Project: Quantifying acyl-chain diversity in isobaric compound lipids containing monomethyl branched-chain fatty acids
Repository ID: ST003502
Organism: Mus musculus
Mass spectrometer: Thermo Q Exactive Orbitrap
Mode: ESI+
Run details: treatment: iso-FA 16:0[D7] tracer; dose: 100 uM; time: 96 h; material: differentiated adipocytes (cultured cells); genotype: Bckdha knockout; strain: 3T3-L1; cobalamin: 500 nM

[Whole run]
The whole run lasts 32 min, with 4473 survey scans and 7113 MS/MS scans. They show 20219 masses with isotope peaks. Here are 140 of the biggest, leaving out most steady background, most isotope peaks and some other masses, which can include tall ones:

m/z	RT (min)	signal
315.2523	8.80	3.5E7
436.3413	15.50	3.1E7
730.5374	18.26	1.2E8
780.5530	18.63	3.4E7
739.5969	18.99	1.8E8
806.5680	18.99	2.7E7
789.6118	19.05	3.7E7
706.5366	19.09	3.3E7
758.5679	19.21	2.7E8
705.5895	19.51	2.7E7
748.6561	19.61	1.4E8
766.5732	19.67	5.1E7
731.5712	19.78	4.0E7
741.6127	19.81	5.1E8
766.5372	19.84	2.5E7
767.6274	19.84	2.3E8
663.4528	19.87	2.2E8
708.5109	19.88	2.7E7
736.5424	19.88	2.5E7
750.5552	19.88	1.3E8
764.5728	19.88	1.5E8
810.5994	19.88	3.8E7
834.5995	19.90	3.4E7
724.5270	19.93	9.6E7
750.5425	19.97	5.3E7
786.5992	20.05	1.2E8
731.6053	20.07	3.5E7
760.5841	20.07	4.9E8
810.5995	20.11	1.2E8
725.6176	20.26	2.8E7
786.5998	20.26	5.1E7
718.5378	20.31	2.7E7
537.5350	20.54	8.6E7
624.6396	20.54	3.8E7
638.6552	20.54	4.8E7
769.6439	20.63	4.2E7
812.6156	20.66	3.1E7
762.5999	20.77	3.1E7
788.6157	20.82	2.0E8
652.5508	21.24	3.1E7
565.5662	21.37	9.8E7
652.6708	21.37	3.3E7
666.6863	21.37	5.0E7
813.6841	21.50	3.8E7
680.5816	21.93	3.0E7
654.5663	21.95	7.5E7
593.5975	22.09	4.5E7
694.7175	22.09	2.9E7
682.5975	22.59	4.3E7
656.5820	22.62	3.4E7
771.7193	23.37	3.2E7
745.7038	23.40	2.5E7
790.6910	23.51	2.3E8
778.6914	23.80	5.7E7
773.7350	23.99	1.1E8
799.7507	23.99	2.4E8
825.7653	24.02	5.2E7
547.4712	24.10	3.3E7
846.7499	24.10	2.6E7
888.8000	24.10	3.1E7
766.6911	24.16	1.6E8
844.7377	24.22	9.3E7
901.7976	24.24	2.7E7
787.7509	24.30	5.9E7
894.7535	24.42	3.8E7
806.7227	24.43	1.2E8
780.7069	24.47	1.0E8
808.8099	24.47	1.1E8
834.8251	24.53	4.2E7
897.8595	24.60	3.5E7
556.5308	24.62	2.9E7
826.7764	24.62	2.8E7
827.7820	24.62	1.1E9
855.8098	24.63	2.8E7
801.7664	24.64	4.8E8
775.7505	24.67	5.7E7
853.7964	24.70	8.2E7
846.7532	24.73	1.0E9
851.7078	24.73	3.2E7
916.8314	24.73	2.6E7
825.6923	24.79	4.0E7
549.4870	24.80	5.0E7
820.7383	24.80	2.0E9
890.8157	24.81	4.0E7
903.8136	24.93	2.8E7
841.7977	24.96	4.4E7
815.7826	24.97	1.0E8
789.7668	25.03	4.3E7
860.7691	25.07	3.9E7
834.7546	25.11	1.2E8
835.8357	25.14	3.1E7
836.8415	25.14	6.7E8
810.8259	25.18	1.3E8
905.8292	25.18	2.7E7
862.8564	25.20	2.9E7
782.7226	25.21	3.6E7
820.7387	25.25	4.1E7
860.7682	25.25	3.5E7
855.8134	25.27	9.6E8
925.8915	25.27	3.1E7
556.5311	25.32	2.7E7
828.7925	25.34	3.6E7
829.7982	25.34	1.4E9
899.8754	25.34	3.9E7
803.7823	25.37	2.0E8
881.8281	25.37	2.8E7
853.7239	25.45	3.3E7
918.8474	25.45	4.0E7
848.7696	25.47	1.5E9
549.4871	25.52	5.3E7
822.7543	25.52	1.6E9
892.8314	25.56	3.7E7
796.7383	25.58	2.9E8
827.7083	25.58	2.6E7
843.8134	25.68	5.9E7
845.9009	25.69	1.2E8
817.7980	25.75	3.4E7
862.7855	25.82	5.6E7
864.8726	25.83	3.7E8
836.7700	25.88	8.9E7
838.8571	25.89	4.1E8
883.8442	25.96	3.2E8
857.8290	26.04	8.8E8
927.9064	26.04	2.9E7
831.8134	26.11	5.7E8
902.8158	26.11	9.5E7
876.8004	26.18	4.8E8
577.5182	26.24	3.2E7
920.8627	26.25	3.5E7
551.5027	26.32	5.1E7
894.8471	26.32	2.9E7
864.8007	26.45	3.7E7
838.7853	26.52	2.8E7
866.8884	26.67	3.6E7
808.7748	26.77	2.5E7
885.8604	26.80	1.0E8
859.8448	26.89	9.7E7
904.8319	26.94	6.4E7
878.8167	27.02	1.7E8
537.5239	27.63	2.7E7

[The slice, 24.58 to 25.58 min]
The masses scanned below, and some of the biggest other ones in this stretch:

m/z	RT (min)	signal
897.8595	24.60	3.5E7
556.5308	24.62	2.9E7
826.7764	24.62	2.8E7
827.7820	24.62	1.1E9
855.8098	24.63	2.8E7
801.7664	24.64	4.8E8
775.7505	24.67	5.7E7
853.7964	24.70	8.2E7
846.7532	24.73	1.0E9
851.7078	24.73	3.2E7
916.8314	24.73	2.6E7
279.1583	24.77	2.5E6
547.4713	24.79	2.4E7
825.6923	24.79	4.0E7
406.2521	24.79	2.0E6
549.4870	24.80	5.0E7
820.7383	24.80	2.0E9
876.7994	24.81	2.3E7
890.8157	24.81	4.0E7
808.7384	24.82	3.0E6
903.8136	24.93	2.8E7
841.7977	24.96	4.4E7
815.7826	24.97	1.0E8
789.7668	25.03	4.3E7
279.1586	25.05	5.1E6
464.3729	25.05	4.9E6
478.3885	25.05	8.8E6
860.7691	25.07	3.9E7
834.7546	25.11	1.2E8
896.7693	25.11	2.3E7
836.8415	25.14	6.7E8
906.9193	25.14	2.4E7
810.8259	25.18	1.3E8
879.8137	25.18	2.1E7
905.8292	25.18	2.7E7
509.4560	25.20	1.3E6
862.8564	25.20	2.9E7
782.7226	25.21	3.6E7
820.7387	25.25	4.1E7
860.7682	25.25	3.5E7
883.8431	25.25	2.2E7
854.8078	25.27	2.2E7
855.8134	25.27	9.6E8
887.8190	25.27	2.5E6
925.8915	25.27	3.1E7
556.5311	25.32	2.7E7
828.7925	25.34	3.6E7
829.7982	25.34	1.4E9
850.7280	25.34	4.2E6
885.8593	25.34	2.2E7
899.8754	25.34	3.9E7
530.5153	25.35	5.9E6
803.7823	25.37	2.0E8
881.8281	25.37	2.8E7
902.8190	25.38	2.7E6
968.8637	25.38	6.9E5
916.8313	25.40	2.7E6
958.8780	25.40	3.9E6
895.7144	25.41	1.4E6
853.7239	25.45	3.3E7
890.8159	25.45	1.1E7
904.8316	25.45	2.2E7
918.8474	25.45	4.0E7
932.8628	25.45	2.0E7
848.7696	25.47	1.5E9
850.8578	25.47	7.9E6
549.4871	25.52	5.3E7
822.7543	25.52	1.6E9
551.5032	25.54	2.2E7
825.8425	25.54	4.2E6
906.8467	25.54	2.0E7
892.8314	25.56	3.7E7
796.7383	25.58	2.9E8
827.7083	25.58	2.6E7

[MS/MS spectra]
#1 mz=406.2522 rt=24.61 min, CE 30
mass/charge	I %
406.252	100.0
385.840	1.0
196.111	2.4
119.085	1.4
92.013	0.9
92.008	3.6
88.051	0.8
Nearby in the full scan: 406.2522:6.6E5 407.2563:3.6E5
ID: Ion formula C30H32N+; adduct and structure open. This scan alone may not settle the call.

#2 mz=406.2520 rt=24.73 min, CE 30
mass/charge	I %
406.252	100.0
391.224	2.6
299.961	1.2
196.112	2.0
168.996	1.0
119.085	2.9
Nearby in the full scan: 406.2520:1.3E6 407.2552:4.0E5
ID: [M+H]+ of C30H31N, probably diAMS, CC(C)(c1ccccc1)c1ccc(Nc2ccc(C(C)(C)c3ccccc3)cc2)cc1. Confidence 0.81.
Structure candidates for C30H31N [M+H]+, most likely first:
0.81 diAMS, CC(C)(c1ccccc1)c1ccc(Nc2ccc(C(C)(C)c3ccccc3)cc2)cc1
0.19 something else
Peaks:
m/z 119.085 C9H11+ (*C(C)(C)c1ccccc1)
m/z 196.112 C14H14N+
m/z 406.252 precursor

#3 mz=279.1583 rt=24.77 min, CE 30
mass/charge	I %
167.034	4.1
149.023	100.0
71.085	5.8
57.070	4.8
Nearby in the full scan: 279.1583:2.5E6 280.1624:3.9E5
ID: Tentatively MEHP, CCCCC(CC)COC(=O)c1ccccc1C(=O)O (C16H22O4, [M+H]+). Confidence 0.66. Likely class: Benzene and substituted derivatives.
Structure candidates for C16H22O4 [M+H]+, most likely first:
0.66 MEHP, CCCCC(CC)COC(=O)c1ccccc1C(=O)O
0.04 Octyl hydrogen phthalate, CCCCCCCCOC(=O)c1ccccc1C(=O)O
0.30 something else
Peaks:
m/z 57.070 C4H9+
m/z 71.085 C5H11+
m/z 149.023 C8H5O3+
m/z 167.034 C8H7O4+

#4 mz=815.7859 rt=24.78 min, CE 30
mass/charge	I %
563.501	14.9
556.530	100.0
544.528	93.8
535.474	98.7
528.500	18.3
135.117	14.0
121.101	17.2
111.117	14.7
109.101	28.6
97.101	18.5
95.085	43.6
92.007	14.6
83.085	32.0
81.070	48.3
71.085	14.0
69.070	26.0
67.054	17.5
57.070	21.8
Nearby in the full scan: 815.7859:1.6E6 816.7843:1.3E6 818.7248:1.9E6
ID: By mass alone: 135.117 C10H15+, 121.101 C9H13+, 111.117 C8H15+, 109.101 C8H13+, 97.101 C7H13+, 95.085 C7H11+, 83.085 C6H11+, 81.070 C6H9+, 71.085 C5H11+, 69.070 C5H9+, 67.054 C5H7+, 57.070 C4H9+.

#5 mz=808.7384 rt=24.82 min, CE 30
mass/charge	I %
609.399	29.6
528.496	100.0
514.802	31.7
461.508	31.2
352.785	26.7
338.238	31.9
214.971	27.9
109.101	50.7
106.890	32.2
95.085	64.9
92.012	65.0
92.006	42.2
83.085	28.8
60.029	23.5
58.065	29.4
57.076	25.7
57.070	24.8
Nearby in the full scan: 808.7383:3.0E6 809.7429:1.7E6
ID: Best ion formula, uncertain: C50H98NO6+. Confidence 0.87.
Peaks:
m/z 57.070 C4H9+
m/z 83.085 C6H11+
m/z 95.085 C7H11+
m/z 109.101 C8H13+
m/z 461.508 C33H65+
m/z 528.496 C32H66NO4+

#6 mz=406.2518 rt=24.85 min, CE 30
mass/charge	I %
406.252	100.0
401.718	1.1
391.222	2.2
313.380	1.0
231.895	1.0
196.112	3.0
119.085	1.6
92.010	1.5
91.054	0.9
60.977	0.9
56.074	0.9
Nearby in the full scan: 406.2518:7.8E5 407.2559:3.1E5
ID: Ion formula C30H32N+; adduct and structure open. This scan alone may not settle the call.

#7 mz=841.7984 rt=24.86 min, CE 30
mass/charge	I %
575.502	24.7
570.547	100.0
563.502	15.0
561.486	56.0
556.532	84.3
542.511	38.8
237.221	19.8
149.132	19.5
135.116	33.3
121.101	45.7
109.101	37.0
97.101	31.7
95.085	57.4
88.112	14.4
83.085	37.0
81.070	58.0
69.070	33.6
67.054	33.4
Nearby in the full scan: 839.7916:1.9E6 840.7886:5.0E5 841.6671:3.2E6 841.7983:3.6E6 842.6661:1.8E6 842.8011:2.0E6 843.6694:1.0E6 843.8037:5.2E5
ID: By mass alone: 149.132 C11H17+, 135.116 C10H15+, 121.101 C9H13+, 109.101 C8H13+, 97.101 C7H13+, 95.085 C7H11+, 88.112 C5H14N+, 83.085 C6H11+, 81.070 C6H9+, 69.070 C5H9+, 67.054 C5H7+.

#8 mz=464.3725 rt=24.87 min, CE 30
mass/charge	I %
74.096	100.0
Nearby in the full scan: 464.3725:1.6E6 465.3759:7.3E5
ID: Best ion formula, uncertain: C28H50NO4+. Confidence 0.78.
Peaks:
m/z 74.096 C4H12N+

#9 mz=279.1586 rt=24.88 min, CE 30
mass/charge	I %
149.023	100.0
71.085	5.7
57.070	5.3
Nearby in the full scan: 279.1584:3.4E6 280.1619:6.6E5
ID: Tentatively MEHP, CCCCC(CC)COC(=O)c1ccccc1C(=O)O (C16H22O4, [M+H]+). Confidence 0.66. Likely class: Benzene and substituted derivatives.
Structure candidates for C16H22O4 [M+H]+, most likely first:
0.66 MEHP, CCCCC(CC)COC(=O)c1ccccc1C(=O)O
0.04 Octyl hydrogen phthalate, CCCCCCCCOC(=O)c1ccccc1C(=O)O
0.30 something else
Peaks:
m/z 57.070 C4H9+
m/z 71.085 C5H11+
m/z 149.023 C8H5O3+

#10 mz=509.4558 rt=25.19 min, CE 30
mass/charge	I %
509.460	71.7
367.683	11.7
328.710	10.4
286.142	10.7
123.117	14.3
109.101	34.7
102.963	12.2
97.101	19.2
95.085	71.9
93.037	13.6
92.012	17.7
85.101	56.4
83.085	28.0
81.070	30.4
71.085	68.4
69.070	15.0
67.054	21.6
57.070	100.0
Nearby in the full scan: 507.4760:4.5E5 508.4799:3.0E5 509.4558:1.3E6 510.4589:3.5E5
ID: Candidate ion formulas, none certain: C32H61O4+, score 0.87. The first would be C32H60O4 as [M+H]+. If C32H61O4+: assigned ions: 123.117 C9H15+, 109.101 C8H13+, 97.101 C7H13+, 95.085 C7H11+, 85.101 C6H13+, 83.085 C6H11+, 81.070 C6H9+, 71.085 C5H11+, 69.070 C5H9+, 67.054 C5H7+, 57.070 C4H9+.

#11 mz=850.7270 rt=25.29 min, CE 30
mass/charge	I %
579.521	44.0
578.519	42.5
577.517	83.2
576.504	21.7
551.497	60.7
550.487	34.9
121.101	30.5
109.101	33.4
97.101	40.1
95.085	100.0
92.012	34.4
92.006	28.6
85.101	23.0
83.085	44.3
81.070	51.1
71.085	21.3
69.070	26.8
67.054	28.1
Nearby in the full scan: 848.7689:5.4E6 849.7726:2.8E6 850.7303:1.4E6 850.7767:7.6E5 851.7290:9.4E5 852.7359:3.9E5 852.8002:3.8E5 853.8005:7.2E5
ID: By mass alone: 121.101 C9H13+, 109.101 C8H13+, 97.101 C7H13+, 95.085 C7H11+, 85.101 C6H13+, 83.085 C6H11+, 81.070 C6H9+, 71.085 C5H11+, 69.070 C5H9+, 67.054 C5H7+.

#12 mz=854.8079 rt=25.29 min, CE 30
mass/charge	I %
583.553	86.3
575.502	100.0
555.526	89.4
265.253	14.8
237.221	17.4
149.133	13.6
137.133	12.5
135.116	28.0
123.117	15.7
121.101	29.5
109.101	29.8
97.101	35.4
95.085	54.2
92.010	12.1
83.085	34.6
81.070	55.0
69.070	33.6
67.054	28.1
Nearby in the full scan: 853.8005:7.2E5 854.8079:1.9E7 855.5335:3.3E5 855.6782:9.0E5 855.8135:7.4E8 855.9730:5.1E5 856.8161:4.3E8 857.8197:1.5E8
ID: By mass alone: 137.133 C10H17+, 135.116 C10H15+, 123.117 C9H15+, 121.101 C9H13+, 109.101 C8H13+, 97.101 C7H13+, 95.085 C7H11+, 83.085 C6H11+, 81.070 C6H9+, 69.070 C5H9+, 67.054 C5H7+.

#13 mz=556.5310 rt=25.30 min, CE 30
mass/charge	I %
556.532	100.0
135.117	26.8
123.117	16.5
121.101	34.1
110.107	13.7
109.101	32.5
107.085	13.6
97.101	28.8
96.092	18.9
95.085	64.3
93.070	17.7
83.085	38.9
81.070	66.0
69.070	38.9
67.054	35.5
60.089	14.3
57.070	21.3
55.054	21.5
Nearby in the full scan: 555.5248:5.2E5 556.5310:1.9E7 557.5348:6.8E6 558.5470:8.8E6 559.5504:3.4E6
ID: By mass alone: 135.117 C10H15+, 123.117 C9H15+, 121.101 C9H13+, 109.101 C8H13+, 107.085 C8H11+, 97.101 C7H13+, 95.085 C7H11+, 93.070 C7H9+, 83.085 C6H11+, 81.070 C6H9+, 69.070 C5H9+, 67.054 C5H7+, 57.070 C4H9+, 55.054 C4H7+. Candidate ion formulas, none certain: C34H70NO4+, score 0.44.

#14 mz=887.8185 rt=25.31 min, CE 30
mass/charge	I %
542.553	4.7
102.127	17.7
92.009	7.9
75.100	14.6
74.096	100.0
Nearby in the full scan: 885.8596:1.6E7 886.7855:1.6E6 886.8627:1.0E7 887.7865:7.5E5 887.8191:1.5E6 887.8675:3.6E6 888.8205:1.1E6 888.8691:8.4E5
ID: By mass alone: 102.127 C6H16N+, 74.096 C4H12N+. The spectrum may be mixed.

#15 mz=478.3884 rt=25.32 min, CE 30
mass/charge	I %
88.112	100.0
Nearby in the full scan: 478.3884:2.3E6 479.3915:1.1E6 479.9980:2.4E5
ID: Best ion formula, uncertain: C29H52NO4+. Confidence 0.88. Likely class: Steroids and steroid derivatives. This scan alone may not settle the call.
Peaks:
m/z 88.112 C5H14N+

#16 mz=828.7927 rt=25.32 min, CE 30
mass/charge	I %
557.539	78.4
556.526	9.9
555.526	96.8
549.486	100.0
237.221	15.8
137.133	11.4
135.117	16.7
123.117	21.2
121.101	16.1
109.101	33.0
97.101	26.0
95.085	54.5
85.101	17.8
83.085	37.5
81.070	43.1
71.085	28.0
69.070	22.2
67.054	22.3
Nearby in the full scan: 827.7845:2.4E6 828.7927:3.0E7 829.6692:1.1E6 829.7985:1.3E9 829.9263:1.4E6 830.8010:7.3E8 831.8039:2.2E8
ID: By mass alone: 137.133 C10H17+, 135.117 C10H15+, 123.117 C9H15+, 121.101 C9H13+, 109.101 C8H13+, 97.101 C7H13+, 95.085 C7H11+, 85.101 C6H13+, 83.085 C6H11+, 81.070 C6H9+, 71.085 C5H11+, 69.070 C5H9+, 67.054 C5H7+.

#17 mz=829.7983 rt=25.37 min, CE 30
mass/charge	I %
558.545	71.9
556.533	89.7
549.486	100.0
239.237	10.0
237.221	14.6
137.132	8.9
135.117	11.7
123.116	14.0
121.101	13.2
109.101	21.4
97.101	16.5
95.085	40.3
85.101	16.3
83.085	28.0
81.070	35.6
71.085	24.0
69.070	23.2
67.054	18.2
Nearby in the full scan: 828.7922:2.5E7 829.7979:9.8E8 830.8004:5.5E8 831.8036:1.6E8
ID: By mass alone: 137.132 C10H17+, 135.117 C10H15+, 123.116 C9H15+, 121.101 C9H13+, 109.101 C8H13+, 97.101 C7H13+, 95.085 C7H11+, 85.101 C6H13+, 83.085 C6H11+, 81.070 C6H9+, 71.085 C5H11+, 69.070 C5H9+, 67.054 C5H7+.

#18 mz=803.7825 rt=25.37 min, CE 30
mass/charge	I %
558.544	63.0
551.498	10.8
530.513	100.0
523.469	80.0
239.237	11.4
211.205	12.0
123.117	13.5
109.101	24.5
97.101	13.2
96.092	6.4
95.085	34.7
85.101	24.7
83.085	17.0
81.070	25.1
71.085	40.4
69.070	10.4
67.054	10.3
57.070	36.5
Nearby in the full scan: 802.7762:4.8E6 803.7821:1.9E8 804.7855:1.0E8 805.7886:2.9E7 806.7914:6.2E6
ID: By mass alone: 123.117 C9H15+, 109.101 C8H13+, 97.101 C7H13+, 95.085 C7H11+, 85.101 C6H13+, 83.085 C6H11+, 81.070 C6H9+, 71.085 C5H11+, 69.070 C5H9+, 67.054 C5H7+, 57.070 C4H9+.

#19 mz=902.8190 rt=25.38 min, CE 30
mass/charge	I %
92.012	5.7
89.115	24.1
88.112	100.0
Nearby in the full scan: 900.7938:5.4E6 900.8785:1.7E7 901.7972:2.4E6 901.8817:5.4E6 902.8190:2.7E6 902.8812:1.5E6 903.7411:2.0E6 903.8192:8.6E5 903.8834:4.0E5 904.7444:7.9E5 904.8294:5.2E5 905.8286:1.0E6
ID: Best ion formula, uncertain: C57H108NO6+. This scan alone may not settle the call. Confidence 0.87.

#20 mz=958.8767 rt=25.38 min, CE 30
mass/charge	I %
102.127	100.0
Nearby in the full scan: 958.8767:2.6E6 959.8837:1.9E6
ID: Best ion formula, uncertain: C61H116NO6+. This scan alone may not settle the call. Confidence 0.82.

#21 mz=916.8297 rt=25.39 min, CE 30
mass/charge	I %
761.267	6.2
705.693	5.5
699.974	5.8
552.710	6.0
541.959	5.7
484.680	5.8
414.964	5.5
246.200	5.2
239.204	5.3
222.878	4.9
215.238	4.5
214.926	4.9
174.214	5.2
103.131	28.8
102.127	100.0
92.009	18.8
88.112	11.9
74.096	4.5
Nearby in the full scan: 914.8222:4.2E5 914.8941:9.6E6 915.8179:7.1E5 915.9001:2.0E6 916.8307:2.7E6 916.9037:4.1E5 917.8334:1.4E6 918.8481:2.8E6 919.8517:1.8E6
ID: Best ion formula, uncertain: C58H110NO6+. This scan alone may not settle the call. Confidence 0.81.

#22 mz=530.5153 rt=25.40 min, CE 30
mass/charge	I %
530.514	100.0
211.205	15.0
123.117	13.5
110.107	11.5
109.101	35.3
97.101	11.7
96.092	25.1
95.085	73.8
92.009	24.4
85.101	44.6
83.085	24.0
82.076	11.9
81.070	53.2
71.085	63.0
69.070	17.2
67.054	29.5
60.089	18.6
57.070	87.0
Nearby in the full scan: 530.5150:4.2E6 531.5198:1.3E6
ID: By mass alone: 123.117 C9H15+, 109.101 C8H13+, 97.101 C7H13+, 95.085 C7H11+, 85.101 C6H13+, 83.085 C6H11+, 81.070 C6H9+, 71.085 C5H11+, 69.070 C5H9+, 67.054 C5H7+, 57.070 C4H9+. Candidate ion formulas, none certain: C32H68NO4+, score 0.31.

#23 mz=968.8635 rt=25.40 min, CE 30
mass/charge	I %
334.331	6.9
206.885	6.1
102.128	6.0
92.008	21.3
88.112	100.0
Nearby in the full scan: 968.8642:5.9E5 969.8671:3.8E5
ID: Best ion formula, uncertain: C62H114NO6+. Confidence 0.72.

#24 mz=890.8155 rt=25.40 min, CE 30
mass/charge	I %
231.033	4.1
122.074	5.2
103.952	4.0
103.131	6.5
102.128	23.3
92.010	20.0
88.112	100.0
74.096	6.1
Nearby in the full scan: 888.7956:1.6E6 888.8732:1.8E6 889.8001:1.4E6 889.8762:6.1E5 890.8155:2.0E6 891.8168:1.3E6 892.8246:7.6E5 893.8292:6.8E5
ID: Best ion formula, uncertain: C56H108NO6+. Confidence 0.83.

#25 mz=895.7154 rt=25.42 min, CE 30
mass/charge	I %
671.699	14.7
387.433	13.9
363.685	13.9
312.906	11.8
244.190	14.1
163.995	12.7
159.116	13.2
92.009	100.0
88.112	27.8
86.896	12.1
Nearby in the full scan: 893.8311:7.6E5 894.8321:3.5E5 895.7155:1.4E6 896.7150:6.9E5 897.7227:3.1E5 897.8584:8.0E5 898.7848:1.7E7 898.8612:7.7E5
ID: Best ion formula, uncertain: C55H100KO6+. This ion alone may not settle the call. Much of the strong signal is not assigned to this ion.

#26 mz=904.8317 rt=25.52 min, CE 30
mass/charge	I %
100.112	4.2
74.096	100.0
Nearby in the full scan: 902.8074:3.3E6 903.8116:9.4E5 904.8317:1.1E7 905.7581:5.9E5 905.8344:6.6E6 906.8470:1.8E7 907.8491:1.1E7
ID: Best ion formula, uncertain: C57H110NO6+. Confidence 0.83.

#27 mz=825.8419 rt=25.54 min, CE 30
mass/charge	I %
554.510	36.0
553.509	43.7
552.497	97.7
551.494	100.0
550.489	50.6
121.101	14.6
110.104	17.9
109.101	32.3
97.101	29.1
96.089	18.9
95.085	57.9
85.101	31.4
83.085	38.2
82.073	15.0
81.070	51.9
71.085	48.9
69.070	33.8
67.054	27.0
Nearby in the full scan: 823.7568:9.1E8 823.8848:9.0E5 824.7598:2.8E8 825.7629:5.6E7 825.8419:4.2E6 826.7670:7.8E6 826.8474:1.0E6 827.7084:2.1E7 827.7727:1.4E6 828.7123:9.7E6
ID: By mass alone: 121.101 C9H13+, 109.101 C8H13+, 97.101 C7H13+, 95.085 C7H11+, 85.101 C6H13+, 83.085 C6H11+, 81.070 C6H9+, 71.085 C5H11+, 69.070 C5H9+, 67.054 C5H7+. The spectrum may be mixed.

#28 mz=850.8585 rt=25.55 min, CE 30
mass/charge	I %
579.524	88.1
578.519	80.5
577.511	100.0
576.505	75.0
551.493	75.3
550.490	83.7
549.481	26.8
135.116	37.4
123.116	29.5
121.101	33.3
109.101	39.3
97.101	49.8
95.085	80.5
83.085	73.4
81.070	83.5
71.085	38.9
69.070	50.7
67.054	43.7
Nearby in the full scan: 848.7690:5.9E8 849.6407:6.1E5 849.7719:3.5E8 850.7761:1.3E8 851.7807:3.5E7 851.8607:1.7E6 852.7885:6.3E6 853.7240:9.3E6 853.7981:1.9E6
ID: By mass alone: 135.116 C10H15+, 123.116 C9H15+, 121.101 C9H13+, 109.101 C8H13+, 97.101 C7H13+, 95.085 C7H11+, 83.085 C6H11+, 81.070 C6H9+, 71.085 C5H11+, 69.070 C5H9+, 67.054 C5H7+. The spectrum may be mixed.

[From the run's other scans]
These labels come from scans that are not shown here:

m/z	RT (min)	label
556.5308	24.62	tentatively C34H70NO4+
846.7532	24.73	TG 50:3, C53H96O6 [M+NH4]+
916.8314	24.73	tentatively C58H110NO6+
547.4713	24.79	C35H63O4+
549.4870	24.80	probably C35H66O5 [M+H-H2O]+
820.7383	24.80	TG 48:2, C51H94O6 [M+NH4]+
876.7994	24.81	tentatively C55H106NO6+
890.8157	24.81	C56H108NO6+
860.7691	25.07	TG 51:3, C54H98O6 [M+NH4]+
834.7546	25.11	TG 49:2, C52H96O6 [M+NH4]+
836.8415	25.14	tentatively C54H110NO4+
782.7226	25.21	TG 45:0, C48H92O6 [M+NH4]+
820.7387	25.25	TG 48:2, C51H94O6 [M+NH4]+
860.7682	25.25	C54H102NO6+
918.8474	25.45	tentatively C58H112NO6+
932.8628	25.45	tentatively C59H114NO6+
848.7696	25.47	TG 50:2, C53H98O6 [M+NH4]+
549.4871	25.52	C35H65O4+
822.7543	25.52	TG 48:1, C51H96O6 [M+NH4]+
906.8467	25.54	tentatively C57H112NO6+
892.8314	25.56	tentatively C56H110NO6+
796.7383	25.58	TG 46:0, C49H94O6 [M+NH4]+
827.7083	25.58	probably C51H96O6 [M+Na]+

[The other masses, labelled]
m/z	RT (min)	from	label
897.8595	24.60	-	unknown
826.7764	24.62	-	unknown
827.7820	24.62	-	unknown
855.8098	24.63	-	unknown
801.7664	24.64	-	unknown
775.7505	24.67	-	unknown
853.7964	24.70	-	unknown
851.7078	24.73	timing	probably [M+Na]+ of the molecule that gives 846.7532 (TG 50:3)
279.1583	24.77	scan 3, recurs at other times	tentatively MEHP, C16H22O4 [M+H]+, usually a lab contaminant (perhaps background, or a peak's tail)
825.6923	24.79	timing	probably [M+Na]+ of the molecule that gives 820.7383 (TG 48:2)
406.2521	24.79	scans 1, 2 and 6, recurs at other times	likely diAMS, C30H31N [M+H]+, usually a lab contaminant (perhaps background, or a peak's tail)
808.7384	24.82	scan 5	tentatively C50H98NO6+
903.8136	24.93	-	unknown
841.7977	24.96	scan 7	unknown
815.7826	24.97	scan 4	unknown
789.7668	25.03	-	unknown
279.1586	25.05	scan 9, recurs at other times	tentatively MEHP, C16H22O4 [M+H]+, usually a lab contaminant (perhaps background, or a peak's tail)
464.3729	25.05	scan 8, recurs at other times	tentatively C28H50NO4+ (perhaps background, or a peak's tail)
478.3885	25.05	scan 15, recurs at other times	tentatively C29H52NO4+ (perhaps background, or a peak's tail)
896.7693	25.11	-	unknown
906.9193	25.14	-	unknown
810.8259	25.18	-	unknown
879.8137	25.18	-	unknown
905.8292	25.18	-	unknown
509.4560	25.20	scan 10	unknown
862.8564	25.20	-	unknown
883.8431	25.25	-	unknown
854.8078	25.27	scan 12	unknown
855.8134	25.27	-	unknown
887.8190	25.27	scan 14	unknown
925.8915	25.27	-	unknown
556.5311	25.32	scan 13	unknown
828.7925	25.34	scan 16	unknown
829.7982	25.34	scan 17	unknown
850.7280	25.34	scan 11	unknown
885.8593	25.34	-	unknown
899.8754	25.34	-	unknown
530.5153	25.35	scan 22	unknown
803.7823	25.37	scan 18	unknown
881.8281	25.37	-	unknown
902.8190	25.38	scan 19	tentatively C57H108NO6+
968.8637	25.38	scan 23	tentatively C62H114NO6+
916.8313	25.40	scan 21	tentatively C58H110NO6+
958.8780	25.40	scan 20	tentatively C61H116NO6+
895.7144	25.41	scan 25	tentatively C55H100KO6+ (the spectrum may be mixed)
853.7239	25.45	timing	probably [M+Na]+ of the molecule that gives 848.7696 (TG 50:2)
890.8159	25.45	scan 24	tentatively C56H108NO6+
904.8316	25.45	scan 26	tentatively C57H110NO6+
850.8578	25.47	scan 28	unknown
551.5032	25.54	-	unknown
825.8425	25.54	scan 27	unknown

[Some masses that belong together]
- At 24.73 min, 2 masses probably come from one molecule, TG 50:3 (C53H96O6): 846.7532 [M+NH4]+ and 851.7078 [M+Na]+.
- At 24.80 min, 2 masses probably come from one molecule, TG 48:2 (C51H94O6): 820.7383 [M+NH4]+ and 825.6923 [M+Na]+.
- At 25.47 min, 2 masses probably come from one molecule, TG 50:2 (C53H98O6): 848.7696 [M+NH4]+ and 853.7239 [M+Na]+.